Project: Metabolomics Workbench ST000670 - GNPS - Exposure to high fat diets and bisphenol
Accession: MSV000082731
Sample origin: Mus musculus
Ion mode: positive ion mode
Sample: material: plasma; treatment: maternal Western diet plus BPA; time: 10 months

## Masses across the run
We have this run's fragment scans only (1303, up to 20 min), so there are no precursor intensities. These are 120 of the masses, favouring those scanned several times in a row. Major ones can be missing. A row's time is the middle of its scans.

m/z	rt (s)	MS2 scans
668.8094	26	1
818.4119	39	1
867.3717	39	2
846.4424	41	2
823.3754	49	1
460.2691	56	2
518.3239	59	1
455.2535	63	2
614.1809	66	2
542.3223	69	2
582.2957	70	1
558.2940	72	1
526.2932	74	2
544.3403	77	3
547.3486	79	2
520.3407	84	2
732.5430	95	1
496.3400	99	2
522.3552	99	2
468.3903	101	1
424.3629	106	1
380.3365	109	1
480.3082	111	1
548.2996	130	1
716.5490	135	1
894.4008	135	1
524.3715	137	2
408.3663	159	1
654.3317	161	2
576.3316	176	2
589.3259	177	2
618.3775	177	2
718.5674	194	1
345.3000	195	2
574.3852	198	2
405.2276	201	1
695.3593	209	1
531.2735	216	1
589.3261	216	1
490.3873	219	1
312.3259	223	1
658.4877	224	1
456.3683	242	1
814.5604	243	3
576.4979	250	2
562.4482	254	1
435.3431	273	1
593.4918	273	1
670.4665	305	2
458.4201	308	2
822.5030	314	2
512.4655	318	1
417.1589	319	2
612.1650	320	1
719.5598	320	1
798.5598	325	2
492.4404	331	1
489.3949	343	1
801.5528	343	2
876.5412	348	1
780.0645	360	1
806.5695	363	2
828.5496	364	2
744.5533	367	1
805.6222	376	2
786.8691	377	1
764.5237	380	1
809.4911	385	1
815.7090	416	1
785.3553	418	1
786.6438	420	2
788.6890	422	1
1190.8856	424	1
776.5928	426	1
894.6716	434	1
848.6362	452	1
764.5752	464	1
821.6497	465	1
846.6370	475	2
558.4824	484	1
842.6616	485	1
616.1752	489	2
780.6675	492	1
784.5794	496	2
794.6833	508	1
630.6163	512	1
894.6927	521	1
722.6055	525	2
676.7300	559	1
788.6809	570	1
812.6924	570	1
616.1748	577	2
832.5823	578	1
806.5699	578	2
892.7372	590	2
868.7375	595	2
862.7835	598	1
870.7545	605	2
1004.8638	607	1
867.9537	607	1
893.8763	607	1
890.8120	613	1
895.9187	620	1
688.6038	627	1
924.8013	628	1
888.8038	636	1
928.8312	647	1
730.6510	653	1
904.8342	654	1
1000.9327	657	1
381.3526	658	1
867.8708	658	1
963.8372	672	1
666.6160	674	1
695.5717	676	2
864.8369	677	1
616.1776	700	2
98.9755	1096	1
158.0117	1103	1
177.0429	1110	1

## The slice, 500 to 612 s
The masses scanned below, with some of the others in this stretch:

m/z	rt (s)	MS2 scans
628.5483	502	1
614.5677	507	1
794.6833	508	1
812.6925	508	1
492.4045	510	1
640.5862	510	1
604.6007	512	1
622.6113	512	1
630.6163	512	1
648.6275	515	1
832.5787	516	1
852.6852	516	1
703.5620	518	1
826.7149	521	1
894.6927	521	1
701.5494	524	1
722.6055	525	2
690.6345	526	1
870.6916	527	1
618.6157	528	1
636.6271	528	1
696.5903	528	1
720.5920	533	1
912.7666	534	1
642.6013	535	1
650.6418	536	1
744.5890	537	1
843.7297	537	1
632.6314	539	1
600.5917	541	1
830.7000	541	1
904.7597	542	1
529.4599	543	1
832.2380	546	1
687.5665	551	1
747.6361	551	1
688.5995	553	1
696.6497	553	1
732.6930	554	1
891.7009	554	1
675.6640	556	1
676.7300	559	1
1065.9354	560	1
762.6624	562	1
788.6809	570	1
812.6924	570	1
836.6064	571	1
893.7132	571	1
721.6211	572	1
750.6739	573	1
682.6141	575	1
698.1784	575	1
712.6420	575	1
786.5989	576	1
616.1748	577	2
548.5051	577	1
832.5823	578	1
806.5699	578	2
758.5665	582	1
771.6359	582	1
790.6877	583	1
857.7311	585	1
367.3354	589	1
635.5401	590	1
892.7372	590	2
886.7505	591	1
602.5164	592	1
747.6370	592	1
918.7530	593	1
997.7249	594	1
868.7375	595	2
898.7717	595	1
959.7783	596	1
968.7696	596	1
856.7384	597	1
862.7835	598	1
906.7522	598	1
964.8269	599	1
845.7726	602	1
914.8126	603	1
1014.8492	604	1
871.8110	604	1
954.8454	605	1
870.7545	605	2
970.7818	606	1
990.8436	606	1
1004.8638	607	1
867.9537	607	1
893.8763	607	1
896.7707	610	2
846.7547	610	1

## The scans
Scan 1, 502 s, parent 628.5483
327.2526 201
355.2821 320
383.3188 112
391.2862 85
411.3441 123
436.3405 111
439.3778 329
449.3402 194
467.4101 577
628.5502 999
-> Level 3: TG 34:0 | C37H70O6 | [M+NH4]+. Only the total of carbons and double bonds is known.
Annotated peaks: m/z 628.5502 C37H74NO6+ (precursor) | m/z 467.4101 C29H55O4+ | m/z 439.3778 C27H51O4+ | m/z 383.3188 C23H43O4+ | m/z 355.2821 C21H39O4+ | m/z 327.2526 C19H35O4+

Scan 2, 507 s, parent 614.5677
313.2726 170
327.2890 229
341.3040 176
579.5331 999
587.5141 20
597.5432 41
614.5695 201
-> Lipid: DG 34:0 (C37H72O5, [M+NH4]+). Only the total of carbons and double bonds is known.
Annotated peaks: m/z 614.5695 C37H76NO5+ (precursor) | m/z 597.5432 C37H73O5+ | m/z 579.5331 C37H71O4+ | m/z 341.3040 C21H41O3+ | m/z 327.2890 C20H39O3+ | m/z 313.2726 C19H37O3+

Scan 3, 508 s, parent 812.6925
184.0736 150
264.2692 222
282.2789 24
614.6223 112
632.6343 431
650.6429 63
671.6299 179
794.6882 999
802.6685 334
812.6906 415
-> Ion C48H94NO8+, likely [M+H]+ of C48H93NO8; structure open. Class: Sphingolipids.
Annotated peaks: m/z 812.6906 C48H94NO8+ (precursor) | m/z 794.6882 C48H92NO7+ | m/z 671.6299 C45H83O3+ | m/z 650.6429 C42H84NO3+ | m/z 632.6343 C42H82NO2+ | m/z 614.6223 C42H80NO+ | m/z 264.2692 C18H34N+

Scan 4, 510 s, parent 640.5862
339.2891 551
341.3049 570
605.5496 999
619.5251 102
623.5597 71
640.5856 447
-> [M+NH4]+ of DG 18:0_18:1, C39H74O5 (rule-based lipid annotation).
Annotated peaks: m/z 640.5856 C39H78NO5+ (precursor) | m/z 623.5597 C39H75O5+ | m/z 605.5496 C39H73O4+ | m/z 341.3049 C21H41O3+ | m/z 339.2891 C21H39O3+

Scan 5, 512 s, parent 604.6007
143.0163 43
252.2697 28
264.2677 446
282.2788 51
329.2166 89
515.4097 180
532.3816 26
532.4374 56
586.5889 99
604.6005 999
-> Ion formula C40H78NO2+; adduct and structure open. Class: Sphingolipids.
Annotated peaks: m/z 604.6005 C40H78NO2+ (precursor) | m/z 586.5889 C40H76NO+ | m/z 282.2788 C18H36NO+ | m/z 264.2677 C18H34N+ | m/z 252.2697 C17H34N+

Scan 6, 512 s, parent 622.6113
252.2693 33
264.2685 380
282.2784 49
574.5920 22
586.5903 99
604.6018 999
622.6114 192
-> [M+H]+ of Cer 18:1;O2/22:0, C40H79NO3 (rule-based lipid annotation).
Annotated peaks: m/z 622.6114 C40H80NO3+ (precursor) | m/z 604.6018 C40H78NO2+ | m/z 586.5903 C40H76NO+ | m/z 282.2784 C18H36NO+ | m/z 264.2685 C18H34N+

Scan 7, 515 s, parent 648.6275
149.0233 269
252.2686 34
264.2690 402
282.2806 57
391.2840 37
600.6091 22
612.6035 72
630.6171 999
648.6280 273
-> [M+H]+ of Cer 18:1;O2/24:1, C42H81NO3 (rule-based lipid annotation).
Annotated peaks: m/z 648.6280 C42H82NO3+ (precursor) | m/z 630.6171 C42H80NO2+ | m/z 282.2806 C18H36NO+ | m/z 264.2690 C18H34N+

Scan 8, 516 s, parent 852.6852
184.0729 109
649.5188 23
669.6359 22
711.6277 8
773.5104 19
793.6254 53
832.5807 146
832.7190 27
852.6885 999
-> Lipid: PC O-42:4 (C50H94NO7P, [M+H]+). Sum composition; the individual chains are not resolved.
Annotated peaks: m/z 852.6885 C50H95NO7P+ (precursor) | m/z 711.6277 C47H83O4+ | m/z 649.5188 C36H74O7P+ | m/z 184.0729 C5H15NO4P+

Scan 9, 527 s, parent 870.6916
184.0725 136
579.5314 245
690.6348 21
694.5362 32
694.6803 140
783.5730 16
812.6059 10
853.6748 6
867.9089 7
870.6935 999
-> Lipid: PC 42:2 (C50H96NO8P, [M+H]+). Sum composition; the individual chains are not resolved.
Annotated peaks: m/z 870.6935 C50H97NO8P+ (precursor) | m/z 694.5362 C37H77NO8P+ | m/z 184.0725 C5H15NO4P+

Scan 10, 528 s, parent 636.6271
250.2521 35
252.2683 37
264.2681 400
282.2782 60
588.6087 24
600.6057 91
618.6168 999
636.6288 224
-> ceramide; Cer 18:1;O2/23:0; C41H81NO3; [M+H]+.
Annotated peaks: m/z 636.6288 C41H82NO3+ (precursor) | m/z 618.6168 C41H80NO2+ | m/z 600.6057 C41H78NO+ | m/z 282.2782 C18H36NO+ | m/z 264.2681 C18H34N+

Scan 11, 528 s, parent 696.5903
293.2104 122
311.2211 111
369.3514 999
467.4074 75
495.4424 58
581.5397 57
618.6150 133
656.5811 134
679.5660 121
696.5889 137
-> Ion C45H78NO4+, likely [M+NH4]+ of C45H74O4; structure open. Class: Steroids and steroid derivatives.
Annotated peaks: m/z 696.5889 C45H78NO4+ (precursor) | m/z 679.5660 C45H75O4+ | m/z 495.4424 C31H59O4+ | m/z 467.4074 C29H55O4+ | m/z 369.3514 C27H45+ | m/z 311.2211 C18H31O4+ | m/z 293.2104 C18H29O3+

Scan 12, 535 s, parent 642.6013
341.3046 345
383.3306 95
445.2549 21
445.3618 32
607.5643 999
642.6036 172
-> DG 18:0_18:0, C39H76O5, [M+NH4]+; diacylglycerol by its class-specific fragments. Branching and the place of the chain on the backbone are not determined.
Annotated peaks: m/z 642.6036 C39H80NO5+ (precursor) | m/z 607.5643 C39H75O4+ | m/z 341.3046 C21H41O3+

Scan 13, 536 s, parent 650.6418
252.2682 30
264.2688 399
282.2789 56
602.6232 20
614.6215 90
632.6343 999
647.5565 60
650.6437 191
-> Lipid: Cer 18:1;O2/24:0 (C42H83NO3, [M+H]+).
Annotated peaks: m/z 650.6437 C42H84NO3+ (precursor) | m/z 632.6343 C42H82NO2+ | m/z 614.6215 C42H80NO+ | m/z 282.2789 C18H36NO+ | m/z 264.2688 C18H34N+

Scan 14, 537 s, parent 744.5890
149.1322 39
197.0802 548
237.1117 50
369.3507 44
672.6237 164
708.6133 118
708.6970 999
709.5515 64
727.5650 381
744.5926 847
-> Neutral losses: NH3 to 727.5650, HCl to 708.6133. Formula: undetermined. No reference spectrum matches.

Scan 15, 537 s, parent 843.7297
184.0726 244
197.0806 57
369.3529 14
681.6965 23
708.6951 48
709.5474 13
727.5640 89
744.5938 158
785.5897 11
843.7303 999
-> Fragments are those of a sphingomyelin. Mass fits SM 44:1;O2, C49H99N2O6P, as [M+H]+.
Annotated peaks: m/z 843.7303 C49H100N2O6P+ (precursor) | m/z 681.6965 C48H89O+ | m/z 369.3529 C27H45+ | m/z 184.0726 C5H15NO4P+

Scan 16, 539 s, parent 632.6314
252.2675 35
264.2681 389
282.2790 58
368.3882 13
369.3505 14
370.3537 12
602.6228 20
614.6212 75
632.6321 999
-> Appears at about the same time as scan 13, and the two masses fit one molecule, C42H83NO3, as [M+H]+ there and [M+H-H2O]+ here. The ion is then C42H82NO2+.
Annotated peaks: m/z 632.6321 C42H82NO2+ (precursor) | m/z 614.6212 C42H80NO+ | m/z 602.6228 C41H80NO+ | m/z 282.2790 C18H36NO+ | m/z 264.2681 C18H34N+ | m/z 252.2675 C17H34N+

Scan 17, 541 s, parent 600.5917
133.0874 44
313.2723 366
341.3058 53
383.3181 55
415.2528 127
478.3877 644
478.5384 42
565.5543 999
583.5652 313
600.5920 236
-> Tentative composition C37H78NO4+.
Annotated peaks: m/z 600.5920 C37H78NO4+ (precursor) | m/z 583.5652 C37H75O4+ | m/z 565.5543 C37H73O3+ | m/z 478.5384 C33H68N+ | m/z 313.2723 C19H37O3+

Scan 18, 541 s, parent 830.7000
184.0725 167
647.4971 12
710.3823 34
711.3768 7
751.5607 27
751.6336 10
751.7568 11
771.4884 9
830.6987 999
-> ether phosphatidylcholine; PC O-40:1; C48H96NO7P; [M+H]+.
Annotated peaks: m/z 830.6987 C48H97NO7P+ (precursor) | m/z 647.4971 C36H72O7P+ | m/z 184.0725 C5H15NO4P+

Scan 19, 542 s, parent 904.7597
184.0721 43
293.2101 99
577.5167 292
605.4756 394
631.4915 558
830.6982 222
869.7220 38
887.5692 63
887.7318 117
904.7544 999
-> Ion formula C55H102NO8+; adduct and structure open. Class: Glycerolipids.
Annotated peaks: m/z 904.7544 C55H102NO8+ (precursor) | m/z 887.7318 C55H99O8+ | m/z 869.7220 C55H97O7+ | m/z 631.4915 C39H67O6+ | m/z 605.4756 C37H65O6+ | m/z 577.5167 C37H69O4+ | m/z 293.2101 C18H29O3+

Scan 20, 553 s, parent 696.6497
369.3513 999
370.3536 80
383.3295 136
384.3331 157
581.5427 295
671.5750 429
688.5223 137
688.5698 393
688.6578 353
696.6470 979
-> Tentative composition C43H86NO5+.

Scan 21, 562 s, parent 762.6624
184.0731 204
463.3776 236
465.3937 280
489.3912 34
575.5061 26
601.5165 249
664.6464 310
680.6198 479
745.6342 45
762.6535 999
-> Formula only (level 4): ion C47H88NO6+; adduct uncertain.
Annotated peaks: m/z 762.6535 C47H88NO6+ (precursor) | m/z 745.6342 C47H85O6+ | m/z 680.6198 C42H82NO5+ | m/z 601.5165 C39H69O4+ | m/z 575.5061 C37H67O4+ | m/z 489.3912 C31H53O4+ | m/z 465.3937 C29H53O4+ | m/z 463.3776 C29H51O4+

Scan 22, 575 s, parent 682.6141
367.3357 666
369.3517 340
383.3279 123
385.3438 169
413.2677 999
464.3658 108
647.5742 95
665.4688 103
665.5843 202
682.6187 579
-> Tentative composition C45H80NO3+.

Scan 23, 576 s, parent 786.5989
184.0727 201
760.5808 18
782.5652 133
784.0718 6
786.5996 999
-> Ion formula C44H85NO8P+; adduct and structure open. Class: Glycerophospholipids.
Annotated peaks: m/z 786.5996 C44H85NO8P+ (precursor) | m/z 760.5808 C42H83NO8P+ | m/z 184.0727 C5H15NO4P+

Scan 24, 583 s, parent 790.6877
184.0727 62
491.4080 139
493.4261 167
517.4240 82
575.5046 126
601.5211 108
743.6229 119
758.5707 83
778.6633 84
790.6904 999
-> Level 4: C49H92NO6+.
Annotated peaks: m/z 790.6904 C49H92NO6+ (precursor) | m/z 601.5211 C39H69O4+ | m/z 575.5046 C37H67O4+ | m/z 517.4240 C33H57O4+ | m/z 493.4261 C31H57O4+ | m/z 491.4080 C31H55O4+

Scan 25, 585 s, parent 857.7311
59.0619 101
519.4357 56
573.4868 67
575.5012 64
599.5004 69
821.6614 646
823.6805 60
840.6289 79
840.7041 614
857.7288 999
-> Tentative composition C53H97N2O6+. This ion alone may not settle the call.

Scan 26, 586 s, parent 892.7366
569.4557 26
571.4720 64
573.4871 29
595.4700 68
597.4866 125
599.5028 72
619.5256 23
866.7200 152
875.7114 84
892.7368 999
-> Ion formula C57H98NO6+; adduct and structure open. Class: Glycerolipids.
Annotated peaks: m/z 892.7368 C57H98NO6+ (precursor) | m/z 875.7114 C57H95O6+ | m/z 866.7200 C55H96NO6+ | m/z 599.5028 C39H67O4+ | m/z 597.4866 C39H65O4+ | m/z 595.4700 C39H63O4+ | m/z 573.4871 C37H65O4+ | m/z 571.4720 C37H63O4+ | m/z 569.4557 C37H61O4+

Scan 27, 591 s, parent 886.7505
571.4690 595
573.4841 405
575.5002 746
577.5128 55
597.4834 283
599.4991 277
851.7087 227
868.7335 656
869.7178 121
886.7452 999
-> Ion formula C55H100NO7+; adduct and structure open.
Annotated peaks: m/z 886.7452 C55H100NO7+ (precursor) | m/z 869.7178 C55H97O7+ | m/z 868.7335 C55H98NO6+ | m/z 851.7087 C55H95O6+ | m/z 575.5002 C37H67O4+ | m/z 573.4841 C37H65O4+ | m/z 571.4690 C37H63O4+

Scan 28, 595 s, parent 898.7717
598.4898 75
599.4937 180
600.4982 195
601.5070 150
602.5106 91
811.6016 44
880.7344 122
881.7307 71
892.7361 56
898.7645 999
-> Tentative composition C57H102NO6+. Class: Glycerolipids. The selected precursor is its M+2 isotope peak.

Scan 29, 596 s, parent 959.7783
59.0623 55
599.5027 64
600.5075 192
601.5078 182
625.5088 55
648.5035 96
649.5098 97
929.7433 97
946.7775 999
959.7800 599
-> Ion formula C61H103N2O6+; adduct and structure open. This ion alone may not settle the call.
Annotated peaks: m/z 959.7800 C61H103N2O6+ (precursor) | m/z 946.7775 C60H102N2O6+• | m/z 648.5035 C42H66NO4+ | m/z 625.5088 C43H65N2O+ | m/z 601.5078 C41H65N2O+

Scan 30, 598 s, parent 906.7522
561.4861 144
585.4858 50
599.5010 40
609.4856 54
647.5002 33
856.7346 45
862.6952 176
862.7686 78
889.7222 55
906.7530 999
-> Ion formula C58H100NO6+; adduct and structure open. Class: Glycerolipids.
Annotated peaks: m/z 906.7530 C58H100NO6+ (precursor) | m/z 862.7686 C57H100NO4+ | m/z 862.6952 C55H92NO6+ | m/z 856.7346 C54H98NO6+ | m/z 647.5002 C43H67O4+ | m/z 609.4856 C40H65O4+ | m/z 599.5010 C39H67O4+ | m/z 585.4858 C38H65O4+ | m/z 561.4861 C36H65O4+

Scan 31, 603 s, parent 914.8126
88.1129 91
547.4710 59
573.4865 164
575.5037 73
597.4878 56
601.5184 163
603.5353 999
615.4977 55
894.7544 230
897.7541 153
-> Tentative composition C58H108NO6+.
Annotated peaks: m/z 615.4977 C39H67O5+ | m/z 603.5353 C39H71O4+ | m/z 601.5184 C39H69O4+ | m/z 575.5037 C37H67O4+ | m/z 573.4865 C37H65O4+ | m/z 547.4710 C35H63O4+

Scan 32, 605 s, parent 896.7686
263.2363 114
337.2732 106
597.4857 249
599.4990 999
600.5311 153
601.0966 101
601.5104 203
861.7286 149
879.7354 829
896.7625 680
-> Level 4: C57H102NO6+.
Annotated peaks: m/z 896.7625 C57H102NO6+ (precursor) | m/z 861.7286 C57H97O5+ | m/z 601.5104 C38H67NO4+• | m/z 597.4857 C39H65O4+ | m/z 337.2732 C21H37O3+ | m/z 263.2363 C18H31O+

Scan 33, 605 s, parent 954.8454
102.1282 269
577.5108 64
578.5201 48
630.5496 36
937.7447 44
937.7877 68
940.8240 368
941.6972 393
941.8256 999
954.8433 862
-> Tentative composition C61H112NO6+. This scan alone may not settle the call.

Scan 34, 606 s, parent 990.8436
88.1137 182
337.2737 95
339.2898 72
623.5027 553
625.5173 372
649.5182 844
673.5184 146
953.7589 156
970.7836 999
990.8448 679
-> Tentative composition C64H112NO6+.
Annotated peaks: m/z 990.8448 C64H112NO6+ (precursor) | m/z 649.5182 C43H69O4+ | m/z 625.5173 C41H69O4+ | m/z 623.5027 C41H67O4+ | m/z 339.2898 C21H39O3+ | m/z 337.2737 C21H37O3+

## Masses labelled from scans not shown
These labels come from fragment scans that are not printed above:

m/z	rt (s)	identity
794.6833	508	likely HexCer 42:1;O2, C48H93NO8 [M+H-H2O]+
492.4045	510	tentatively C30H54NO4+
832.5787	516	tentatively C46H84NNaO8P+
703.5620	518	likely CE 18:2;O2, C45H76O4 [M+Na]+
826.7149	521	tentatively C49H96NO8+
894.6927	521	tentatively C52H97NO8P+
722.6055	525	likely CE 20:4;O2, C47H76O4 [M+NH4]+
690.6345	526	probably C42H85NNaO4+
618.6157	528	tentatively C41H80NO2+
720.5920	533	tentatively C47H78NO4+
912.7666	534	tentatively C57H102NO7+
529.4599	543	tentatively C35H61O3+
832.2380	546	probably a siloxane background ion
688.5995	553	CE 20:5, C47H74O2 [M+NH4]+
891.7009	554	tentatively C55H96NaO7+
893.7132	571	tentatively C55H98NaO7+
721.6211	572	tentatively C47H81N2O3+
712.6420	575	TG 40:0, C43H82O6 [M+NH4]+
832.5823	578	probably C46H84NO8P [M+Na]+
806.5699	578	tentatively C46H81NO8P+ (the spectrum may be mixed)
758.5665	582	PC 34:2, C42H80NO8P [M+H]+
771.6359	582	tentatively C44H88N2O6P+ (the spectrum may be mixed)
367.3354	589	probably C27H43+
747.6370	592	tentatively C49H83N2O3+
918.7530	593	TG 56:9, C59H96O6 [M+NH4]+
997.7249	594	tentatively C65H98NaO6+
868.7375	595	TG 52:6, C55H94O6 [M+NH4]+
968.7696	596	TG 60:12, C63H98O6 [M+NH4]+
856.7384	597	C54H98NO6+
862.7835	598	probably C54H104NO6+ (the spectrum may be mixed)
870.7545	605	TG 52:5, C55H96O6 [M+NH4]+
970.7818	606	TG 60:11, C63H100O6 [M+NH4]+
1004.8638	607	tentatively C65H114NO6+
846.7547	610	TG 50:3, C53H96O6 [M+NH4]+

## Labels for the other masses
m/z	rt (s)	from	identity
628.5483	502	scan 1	TG 34:0, C37H70O6 [M+NH4]+
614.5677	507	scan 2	DG 34:0, C37H72O5 [M+NH4]+
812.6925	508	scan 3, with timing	probably [M+H]+ of the molecule that gives 794.6833 (likely HexCer 42:1;O2)
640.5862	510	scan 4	DG 18:0_18:1, C39H74O5 [M+NH4]+
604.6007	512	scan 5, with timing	probably [M+H-H2O]+ of the molecule that gives 622.6113 (Cer 18:1;O2/22:0)
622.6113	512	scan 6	Cer 18:1;O2/22:0, C40H79NO3 [M+H]+
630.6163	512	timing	probably [M+H-H2O]+ of the molecule that gives 648.6275 (Cer 18:1;O2/24:1)
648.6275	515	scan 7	Cer 18:1;O2/24:1, C42H81NO3 [M+H]+
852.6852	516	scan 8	PC O-42:4, C50H94NO7P [M+H]+
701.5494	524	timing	probably [M+Na]+ of the molecule that gives 696.5903 (C45H74O4)
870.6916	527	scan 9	PC 42:2, C50H96NO8P [M+H]+
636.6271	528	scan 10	Cer 18:1;O2/23:0, C41H81NO3 [M+H]+
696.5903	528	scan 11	probably C45H74O4 [M+NH4]+
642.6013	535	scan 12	DG 18:0_18:0, C39H76O5 [M+NH4]+
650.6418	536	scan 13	Cer 18:1;O2/24:0, C42H83NO3 [M+H]+
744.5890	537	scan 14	unassigned
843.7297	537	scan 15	SM 44:1;O2, C49H99N2O6P [M+H]+
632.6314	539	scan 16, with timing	probably [M+H-H2O]+ of the molecule that gives 650.6418 (Cer 18:1;O2/24:0)
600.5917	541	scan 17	tentatively C37H78NO4+
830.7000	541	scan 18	PC O-40:1, C48H96NO7P [M+H]+
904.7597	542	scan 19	C55H102NO8+
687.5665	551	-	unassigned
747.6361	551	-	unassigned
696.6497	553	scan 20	tentatively C43H86NO5+
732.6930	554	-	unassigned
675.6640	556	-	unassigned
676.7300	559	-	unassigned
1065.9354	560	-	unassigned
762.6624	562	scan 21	C47H88NO6+
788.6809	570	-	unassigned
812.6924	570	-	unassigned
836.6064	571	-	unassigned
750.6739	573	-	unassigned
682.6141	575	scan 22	tentatively C45H80NO3+
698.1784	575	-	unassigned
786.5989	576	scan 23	C44H85NO8P+
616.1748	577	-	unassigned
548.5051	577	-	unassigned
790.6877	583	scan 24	C49H92NO6+
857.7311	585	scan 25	tentatively C53H97N2O6+
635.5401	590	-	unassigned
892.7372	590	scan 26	C57H98NO6+
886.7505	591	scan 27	C55H100NO7+
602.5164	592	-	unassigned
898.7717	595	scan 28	perhaps an isotope peak of C57H102NO6+
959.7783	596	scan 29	probably C61H103N2O6+
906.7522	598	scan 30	C58H100NO6+
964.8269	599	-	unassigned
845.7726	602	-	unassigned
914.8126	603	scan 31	tentatively C58H108NO6+
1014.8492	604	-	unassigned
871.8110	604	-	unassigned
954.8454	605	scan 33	tentatively C61H112NO6+
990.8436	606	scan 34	tentatively C64H112NO6+
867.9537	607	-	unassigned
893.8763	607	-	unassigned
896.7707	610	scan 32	C57H102NO6+

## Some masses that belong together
- At 508 s, 2 masses probably come from one molecule, likely HexCer 42:1;O2 (C48H93NO8): 794.6833 [M+H-H2O]+ and 812.6925 [M+H]+.
- At 512 s, 2 masses probably come from one molecule, Cer 18:1;O2/22:0 (C40H79NO3): 622.6113 [M+H]+ and 604.6007 [M+H-H2O]+.
- At 515 s, 2 masses probably come from one molecule, Cer 18:1;O2/24:1 (C42H81NO3): 648.6275 [M+H]+ and 630.6163 [M+H-H2O]+.
- At 528 s, 2 masses probably come from one molecule, C45H74O4: 696.5903 [M+NH4]+ and 701.5494 [M+Na]+.
- At 536 s, 2 masses probably come from one molecule, Cer 18:1;O2/24:0 (C42H83NO3): 650.6418 [M+H]+ and 632.6314 [M+H-H2O]+.